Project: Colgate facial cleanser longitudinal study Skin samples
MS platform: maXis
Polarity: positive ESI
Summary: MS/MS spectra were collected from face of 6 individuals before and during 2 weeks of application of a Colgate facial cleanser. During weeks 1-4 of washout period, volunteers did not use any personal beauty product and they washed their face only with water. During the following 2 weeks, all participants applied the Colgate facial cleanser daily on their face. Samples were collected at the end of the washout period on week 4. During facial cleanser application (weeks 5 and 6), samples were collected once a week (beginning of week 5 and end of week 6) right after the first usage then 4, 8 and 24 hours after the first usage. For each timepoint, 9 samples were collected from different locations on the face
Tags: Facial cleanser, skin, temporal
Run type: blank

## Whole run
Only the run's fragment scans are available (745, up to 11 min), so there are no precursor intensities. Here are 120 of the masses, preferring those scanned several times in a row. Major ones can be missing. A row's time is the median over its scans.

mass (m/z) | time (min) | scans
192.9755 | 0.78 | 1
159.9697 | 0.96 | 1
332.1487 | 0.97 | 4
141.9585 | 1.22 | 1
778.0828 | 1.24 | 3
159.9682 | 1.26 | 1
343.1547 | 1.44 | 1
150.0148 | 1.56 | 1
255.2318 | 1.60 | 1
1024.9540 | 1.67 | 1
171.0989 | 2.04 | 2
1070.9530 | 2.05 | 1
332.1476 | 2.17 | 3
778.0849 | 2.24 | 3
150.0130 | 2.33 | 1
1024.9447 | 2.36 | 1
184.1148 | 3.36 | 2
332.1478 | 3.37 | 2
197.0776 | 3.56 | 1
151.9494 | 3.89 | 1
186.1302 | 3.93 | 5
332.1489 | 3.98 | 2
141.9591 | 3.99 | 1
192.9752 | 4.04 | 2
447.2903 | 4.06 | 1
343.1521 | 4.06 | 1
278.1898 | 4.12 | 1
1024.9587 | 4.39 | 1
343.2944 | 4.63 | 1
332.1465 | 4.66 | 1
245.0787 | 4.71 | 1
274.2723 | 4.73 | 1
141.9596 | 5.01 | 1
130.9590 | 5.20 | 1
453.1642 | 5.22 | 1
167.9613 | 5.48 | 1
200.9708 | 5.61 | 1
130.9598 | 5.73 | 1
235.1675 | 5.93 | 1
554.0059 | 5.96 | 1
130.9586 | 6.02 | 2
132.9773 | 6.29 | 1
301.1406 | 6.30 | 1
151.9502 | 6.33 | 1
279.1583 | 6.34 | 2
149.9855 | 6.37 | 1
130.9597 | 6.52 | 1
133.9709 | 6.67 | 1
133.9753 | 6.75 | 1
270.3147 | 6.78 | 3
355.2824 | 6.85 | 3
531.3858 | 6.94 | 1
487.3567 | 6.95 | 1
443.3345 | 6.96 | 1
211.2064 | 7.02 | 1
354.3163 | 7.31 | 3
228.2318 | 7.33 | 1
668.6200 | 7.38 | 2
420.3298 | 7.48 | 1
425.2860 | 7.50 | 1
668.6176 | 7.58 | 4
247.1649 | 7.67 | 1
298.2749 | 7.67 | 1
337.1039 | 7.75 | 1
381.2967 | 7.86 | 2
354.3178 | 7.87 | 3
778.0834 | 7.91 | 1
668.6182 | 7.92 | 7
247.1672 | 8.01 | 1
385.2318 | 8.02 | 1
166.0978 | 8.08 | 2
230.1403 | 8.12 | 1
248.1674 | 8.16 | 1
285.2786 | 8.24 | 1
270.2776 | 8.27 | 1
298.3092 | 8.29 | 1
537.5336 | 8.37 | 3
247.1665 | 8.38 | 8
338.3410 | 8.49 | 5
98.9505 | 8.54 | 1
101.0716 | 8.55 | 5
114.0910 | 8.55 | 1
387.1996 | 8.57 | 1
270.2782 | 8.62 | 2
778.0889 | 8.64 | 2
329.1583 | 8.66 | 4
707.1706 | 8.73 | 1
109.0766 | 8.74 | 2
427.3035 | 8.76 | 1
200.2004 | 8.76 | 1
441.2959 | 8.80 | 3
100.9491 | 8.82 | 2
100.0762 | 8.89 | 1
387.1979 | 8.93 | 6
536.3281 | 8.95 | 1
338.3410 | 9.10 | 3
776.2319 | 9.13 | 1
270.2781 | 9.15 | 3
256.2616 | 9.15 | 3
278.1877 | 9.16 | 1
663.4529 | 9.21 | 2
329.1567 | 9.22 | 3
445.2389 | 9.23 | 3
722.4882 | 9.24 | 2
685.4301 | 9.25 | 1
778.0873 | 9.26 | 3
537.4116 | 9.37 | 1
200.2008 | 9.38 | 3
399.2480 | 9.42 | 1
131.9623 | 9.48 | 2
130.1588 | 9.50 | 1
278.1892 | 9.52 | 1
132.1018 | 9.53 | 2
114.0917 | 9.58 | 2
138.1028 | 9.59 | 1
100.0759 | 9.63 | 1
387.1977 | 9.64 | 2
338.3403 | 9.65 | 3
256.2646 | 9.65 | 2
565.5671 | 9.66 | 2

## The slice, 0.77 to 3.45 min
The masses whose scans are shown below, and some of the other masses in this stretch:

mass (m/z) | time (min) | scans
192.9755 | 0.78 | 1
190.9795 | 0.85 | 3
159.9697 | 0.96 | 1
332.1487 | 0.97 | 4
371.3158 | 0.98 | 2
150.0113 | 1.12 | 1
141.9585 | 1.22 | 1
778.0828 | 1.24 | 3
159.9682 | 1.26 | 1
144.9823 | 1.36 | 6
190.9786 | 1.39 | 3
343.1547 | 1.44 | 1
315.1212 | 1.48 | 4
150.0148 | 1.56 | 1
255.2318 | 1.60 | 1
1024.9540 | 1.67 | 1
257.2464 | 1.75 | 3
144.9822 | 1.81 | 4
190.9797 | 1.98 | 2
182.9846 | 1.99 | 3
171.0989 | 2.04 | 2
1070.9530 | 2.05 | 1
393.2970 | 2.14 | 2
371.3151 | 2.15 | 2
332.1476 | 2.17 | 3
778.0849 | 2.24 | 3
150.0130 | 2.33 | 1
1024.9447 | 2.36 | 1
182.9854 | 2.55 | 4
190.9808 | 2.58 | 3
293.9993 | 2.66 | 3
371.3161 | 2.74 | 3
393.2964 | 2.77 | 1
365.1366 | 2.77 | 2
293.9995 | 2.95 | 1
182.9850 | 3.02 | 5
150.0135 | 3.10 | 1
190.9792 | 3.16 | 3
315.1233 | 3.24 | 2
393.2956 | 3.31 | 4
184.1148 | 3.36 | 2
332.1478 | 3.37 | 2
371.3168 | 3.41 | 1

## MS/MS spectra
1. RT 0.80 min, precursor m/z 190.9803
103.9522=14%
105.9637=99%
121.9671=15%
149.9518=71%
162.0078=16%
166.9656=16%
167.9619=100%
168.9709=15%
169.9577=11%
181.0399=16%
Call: Reads as inorganic or metal-containing ion.

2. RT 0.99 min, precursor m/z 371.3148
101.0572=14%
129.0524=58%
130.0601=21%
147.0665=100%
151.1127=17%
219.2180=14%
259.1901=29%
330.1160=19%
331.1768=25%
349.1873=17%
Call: Composition C22H43O4+; not identified further. Some main peaks are unassigned, so the spectrum may be mixed.

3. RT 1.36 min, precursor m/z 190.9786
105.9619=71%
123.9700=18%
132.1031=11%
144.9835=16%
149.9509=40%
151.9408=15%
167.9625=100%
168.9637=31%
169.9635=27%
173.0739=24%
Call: Reads as inorganic or metal-containing ion.

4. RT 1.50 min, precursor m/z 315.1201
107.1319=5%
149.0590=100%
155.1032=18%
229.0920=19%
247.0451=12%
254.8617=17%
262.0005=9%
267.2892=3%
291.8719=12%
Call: Likely Diethylene glycol dibenzoate, O=C(OCCOCCOC(=O)c1ccccc1)c1ccccc1 (C18H18O5, [M+H]+). This scan alone may not settle the call.
Fragment ions: 149.0590 C9H9O2+ (C9H10O3 lost)
Ranked candidates for C18H18O5 [M+H]+: Diethylene glycol dibenzoate, O=C(OCCOCCOC(=O)c1ccccc1)c1ccccc1: 71% | other: 29%

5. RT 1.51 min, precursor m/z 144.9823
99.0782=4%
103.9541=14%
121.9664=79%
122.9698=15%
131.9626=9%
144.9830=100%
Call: Reads as inorganic or metal-containing ion. This scan alone may not settle the call.

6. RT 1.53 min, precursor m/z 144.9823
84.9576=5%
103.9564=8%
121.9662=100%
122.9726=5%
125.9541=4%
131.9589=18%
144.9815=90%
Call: Reads as inorganic or metal-containing ion.

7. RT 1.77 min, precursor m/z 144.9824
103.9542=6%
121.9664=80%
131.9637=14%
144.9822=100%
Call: Reads as inorganic or metal-containing ion. This scan alone may not settle the call.

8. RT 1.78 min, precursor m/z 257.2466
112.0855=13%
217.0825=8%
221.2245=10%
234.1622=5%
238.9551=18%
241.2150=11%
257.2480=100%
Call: Ion formula probably C16H33O2+.

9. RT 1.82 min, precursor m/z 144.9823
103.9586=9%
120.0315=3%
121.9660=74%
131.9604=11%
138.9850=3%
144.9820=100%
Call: Reads as inorganic or metal-containing ion. This scan alone may not settle the call.

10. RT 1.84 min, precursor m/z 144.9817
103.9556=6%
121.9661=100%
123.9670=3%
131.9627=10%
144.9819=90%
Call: Reads as inorganic or metal-containing ion.

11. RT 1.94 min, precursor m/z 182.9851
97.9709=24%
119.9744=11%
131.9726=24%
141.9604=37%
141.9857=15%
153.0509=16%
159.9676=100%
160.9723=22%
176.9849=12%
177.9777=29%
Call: Reads as inorganic or metal-containing ion.

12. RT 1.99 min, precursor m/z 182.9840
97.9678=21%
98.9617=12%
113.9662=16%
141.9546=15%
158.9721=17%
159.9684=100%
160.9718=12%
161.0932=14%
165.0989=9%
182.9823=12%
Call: Reads as inorganic or metal-containing ion.

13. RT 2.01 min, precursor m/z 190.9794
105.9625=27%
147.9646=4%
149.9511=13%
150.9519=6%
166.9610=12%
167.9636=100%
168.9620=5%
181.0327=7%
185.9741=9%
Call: Reads as inorganic or metal-containing ion.

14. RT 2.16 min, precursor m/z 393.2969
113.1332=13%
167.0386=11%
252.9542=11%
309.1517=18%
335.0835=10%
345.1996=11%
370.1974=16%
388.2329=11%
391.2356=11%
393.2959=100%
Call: Ion formula probably C22H42NaO4+. This ion alone may not settle the call.

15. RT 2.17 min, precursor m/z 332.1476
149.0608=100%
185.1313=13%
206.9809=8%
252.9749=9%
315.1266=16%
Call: Ion formula probably C18H22NO5+.
Fragment ions: 185.1313 C14H17+ (C4H5NO5 lost) | 149.0608 C9H9O2+ (C9H13NO3 lost)

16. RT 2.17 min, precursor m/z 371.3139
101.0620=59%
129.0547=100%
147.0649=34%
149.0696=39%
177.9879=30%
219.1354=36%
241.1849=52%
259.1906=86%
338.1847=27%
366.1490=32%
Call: Composition C22H43O4+; not identified further. Some main peaks are unassigned, so the spectrum may be mixed.

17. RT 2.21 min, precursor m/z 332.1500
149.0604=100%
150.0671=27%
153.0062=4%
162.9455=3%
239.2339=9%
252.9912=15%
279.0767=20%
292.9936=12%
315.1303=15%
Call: Ion formula probably C18H22NO5+.
Fragment ions: 149.0604 C9H9O2+ (C9H13NO3 lost)
Ranked candidates for C18H18O5 [M+NH4]+: Diethylene glycol dibenzoate, O=C(OCCOCCOC(=O)c1ccccc1)c1ccccc1: 36% | other: 64%

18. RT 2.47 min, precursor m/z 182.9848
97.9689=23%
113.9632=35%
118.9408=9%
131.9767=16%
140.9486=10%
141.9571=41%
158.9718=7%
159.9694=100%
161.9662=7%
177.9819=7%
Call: Reads as inorganic or metal-containing ion.

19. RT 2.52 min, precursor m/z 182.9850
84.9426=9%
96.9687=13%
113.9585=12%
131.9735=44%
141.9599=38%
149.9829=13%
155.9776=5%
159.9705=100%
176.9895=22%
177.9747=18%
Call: Reads as inorganic or metal-containing ion.

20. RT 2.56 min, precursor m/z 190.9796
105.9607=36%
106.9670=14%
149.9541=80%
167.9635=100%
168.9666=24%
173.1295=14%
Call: Reads as inorganic or metal-containing ion.

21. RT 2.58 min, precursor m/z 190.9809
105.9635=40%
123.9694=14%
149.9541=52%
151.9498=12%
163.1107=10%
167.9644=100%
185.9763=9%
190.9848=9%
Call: Reads as inorganic or metal-containing ion.

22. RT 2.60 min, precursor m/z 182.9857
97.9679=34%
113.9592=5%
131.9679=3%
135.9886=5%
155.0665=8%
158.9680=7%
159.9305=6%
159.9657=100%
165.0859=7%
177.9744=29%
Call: Reads as inorganic or metal-containing ion.

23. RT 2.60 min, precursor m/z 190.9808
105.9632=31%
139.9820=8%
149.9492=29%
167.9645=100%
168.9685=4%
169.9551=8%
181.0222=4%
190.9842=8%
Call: Reads as inorganic or metal-containing ion.

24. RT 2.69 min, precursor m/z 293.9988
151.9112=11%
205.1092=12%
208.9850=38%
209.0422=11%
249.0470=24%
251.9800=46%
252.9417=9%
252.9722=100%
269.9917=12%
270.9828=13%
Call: Tentative formulas, best first: C11H8N3O3S2+ 0.11.

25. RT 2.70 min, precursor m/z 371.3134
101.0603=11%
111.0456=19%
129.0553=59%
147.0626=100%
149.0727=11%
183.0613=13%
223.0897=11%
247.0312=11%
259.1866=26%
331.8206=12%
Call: Ion formula probably C22H43O4+. Some main peaks are unassigned, so the spectrum may be mixed.

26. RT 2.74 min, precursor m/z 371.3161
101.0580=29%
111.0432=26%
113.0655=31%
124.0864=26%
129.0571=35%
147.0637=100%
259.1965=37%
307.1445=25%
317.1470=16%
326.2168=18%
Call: Ion formula probably C22H43O4+. Some main peaks are unassigned, so the spectrum may be mixed.

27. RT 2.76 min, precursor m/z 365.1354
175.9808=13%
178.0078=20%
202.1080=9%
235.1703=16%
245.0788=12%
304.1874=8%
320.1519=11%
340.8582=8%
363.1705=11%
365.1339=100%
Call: Tentative formulas, best first: C18H25N2O2S2+ 0.12.

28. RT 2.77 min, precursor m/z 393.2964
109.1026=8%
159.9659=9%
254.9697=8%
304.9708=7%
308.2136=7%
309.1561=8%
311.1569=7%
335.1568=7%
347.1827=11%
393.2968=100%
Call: Ion formula probably C22H42NaO4+. This ion alone may not settle the call.

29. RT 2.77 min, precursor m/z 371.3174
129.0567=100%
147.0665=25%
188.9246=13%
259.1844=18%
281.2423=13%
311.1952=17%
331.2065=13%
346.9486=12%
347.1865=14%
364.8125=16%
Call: Ion formula probably C22H43O4+. This scan alone may not settle the call. Some main peaks are unassigned, so the spectrum may be mixed.

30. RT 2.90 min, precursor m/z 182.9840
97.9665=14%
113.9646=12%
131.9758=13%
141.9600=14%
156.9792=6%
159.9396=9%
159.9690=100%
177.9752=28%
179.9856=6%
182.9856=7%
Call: Reads as inorganic or metal-containing ion.

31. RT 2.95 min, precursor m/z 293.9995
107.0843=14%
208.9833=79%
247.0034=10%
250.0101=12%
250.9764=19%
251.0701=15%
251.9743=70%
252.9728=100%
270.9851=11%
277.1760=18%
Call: Reads as inorganic or metal-containing ion.

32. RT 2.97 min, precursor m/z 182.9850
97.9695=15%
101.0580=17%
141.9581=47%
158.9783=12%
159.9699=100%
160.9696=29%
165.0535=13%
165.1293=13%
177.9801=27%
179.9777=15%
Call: Reads as inorganic or metal-containing ion.

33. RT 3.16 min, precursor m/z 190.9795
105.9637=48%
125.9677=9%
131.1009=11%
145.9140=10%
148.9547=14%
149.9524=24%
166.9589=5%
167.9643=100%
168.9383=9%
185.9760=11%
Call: Reads as inorganic or metal-containing ion.

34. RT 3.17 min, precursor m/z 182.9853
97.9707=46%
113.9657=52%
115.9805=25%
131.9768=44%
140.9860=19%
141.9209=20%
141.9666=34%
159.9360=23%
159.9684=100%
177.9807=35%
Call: Reads as inorganic or metal-containing ion.

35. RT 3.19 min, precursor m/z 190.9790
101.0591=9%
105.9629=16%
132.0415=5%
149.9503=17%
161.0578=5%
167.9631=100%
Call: Reads as inorganic or metal-containing ion.

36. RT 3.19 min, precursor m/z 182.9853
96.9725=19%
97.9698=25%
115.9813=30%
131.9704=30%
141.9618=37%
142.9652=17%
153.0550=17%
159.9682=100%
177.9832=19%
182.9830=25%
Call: Reads as inorganic or metal-containing ion.

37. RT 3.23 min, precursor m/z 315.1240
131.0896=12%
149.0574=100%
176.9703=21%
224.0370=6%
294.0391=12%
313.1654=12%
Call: Ion formula probably C18H19O5+. This scan alone may not settle the call. Some main peaks are unassigned, so the spectrum may be mixed.

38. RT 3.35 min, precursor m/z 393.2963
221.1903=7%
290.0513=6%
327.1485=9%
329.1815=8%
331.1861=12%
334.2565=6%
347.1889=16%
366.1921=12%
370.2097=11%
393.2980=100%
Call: Composition C22H42NaO4+; not identified further. This ion alone may not settle the call.

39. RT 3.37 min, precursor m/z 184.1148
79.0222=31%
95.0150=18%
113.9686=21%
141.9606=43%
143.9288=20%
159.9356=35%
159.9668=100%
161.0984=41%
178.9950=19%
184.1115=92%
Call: Unknown.

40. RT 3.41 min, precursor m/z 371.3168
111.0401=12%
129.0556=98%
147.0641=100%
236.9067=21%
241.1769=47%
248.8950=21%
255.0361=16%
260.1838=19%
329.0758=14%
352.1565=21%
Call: Composition C22H43O4+; not identified further.
Fragment ions: 147.0641 C6H11O4+ | 129.0556 C6H9O3+

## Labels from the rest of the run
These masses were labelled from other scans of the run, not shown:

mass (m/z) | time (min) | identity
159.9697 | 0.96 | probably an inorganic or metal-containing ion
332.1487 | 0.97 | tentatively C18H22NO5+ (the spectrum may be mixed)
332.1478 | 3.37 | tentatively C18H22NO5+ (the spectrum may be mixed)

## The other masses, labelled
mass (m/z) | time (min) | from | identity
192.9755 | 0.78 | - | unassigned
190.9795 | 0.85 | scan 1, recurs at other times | probably an inorganic or metal-containing ion (perhaps background, or a peak's tail)
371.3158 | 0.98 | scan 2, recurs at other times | probably C22H43O4+ (the spectrum may be mixed) (perhaps background, or a peak's tail)
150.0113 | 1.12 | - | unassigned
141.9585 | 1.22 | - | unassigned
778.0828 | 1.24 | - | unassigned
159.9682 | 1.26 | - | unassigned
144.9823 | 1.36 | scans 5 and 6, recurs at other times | probably an inorganic or metal-containing ion (perhaps background, or a peak's tail)
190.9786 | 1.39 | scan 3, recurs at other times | probably an inorganic or metal-containing ion (perhaps background, or a peak's tail)
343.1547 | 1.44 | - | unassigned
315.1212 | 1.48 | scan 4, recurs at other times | likely Diethylene glycol dibenzoate, C18H18O5 [M+H]+, usually a lab contaminant (perhaps background, or a peak's tail)
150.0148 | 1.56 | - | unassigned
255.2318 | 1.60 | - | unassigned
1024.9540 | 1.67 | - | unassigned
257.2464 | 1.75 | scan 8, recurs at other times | tentatively C16H33O2+ (perhaps background, or a peak's tail)
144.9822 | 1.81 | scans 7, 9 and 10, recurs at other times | probably an inorganic or metal-containing ion (perhaps background, or a peak's tail)
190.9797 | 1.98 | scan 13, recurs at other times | probably an inorganic or metal-containing ion (perhaps background, or a peak's tail)
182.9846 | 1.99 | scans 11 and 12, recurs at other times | probably an inorganic or metal-containing ion (perhaps background, or a peak's tail)
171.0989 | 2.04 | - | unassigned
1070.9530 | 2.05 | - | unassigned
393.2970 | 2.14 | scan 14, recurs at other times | tentatively C22H42NaO4+ (perhaps background, or a peak's tail)
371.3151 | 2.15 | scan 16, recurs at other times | probably C22H43O4+ (the spectrum may be mixed) (perhaps background, or a peak's tail)
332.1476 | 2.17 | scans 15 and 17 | tentatively C18H22NO5+
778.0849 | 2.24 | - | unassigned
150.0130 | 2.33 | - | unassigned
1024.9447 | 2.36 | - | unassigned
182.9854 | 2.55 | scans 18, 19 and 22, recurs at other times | probably an inorganic or metal-containing ion (perhaps background, or a peak's tail)
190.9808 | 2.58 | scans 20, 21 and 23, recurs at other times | probably an inorganic or metal-containing ion (perhaps background, or a peak's tail)
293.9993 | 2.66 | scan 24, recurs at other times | unassigned (perhaps background, or a peak's tail)
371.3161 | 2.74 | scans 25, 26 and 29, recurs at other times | tentatively C22H43O4+ (the spectrum may be mixed) (perhaps background, or a peak's tail)
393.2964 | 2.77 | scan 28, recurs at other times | tentatively C22H42NaO4+ (perhaps background, or a peak's tail)
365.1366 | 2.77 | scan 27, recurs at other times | unassigned (perhaps background, or a peak's tail)
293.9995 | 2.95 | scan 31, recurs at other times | probably an inorganic or metal-containing ion (perhaps background, or a peak's tail)
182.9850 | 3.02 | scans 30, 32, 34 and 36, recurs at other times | probably an inorganic or metal-containing ion (perhaps background, or a peak's tail)
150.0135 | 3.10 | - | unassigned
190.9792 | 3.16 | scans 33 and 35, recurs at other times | probably an inorganic or metal-containing ion (perhaps background, or a peak's tail)
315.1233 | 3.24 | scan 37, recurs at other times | tentatively C18H19O5+ (the spectrum may be mixed) (perhaps background, or a peak's tail)
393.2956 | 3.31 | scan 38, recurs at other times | probably C22H42NaO4+ (perhaps background, or a peak's tail)
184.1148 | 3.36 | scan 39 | unassigned
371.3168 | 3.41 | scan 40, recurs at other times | C22H43O4+ (perhaps background, or a peak's tail)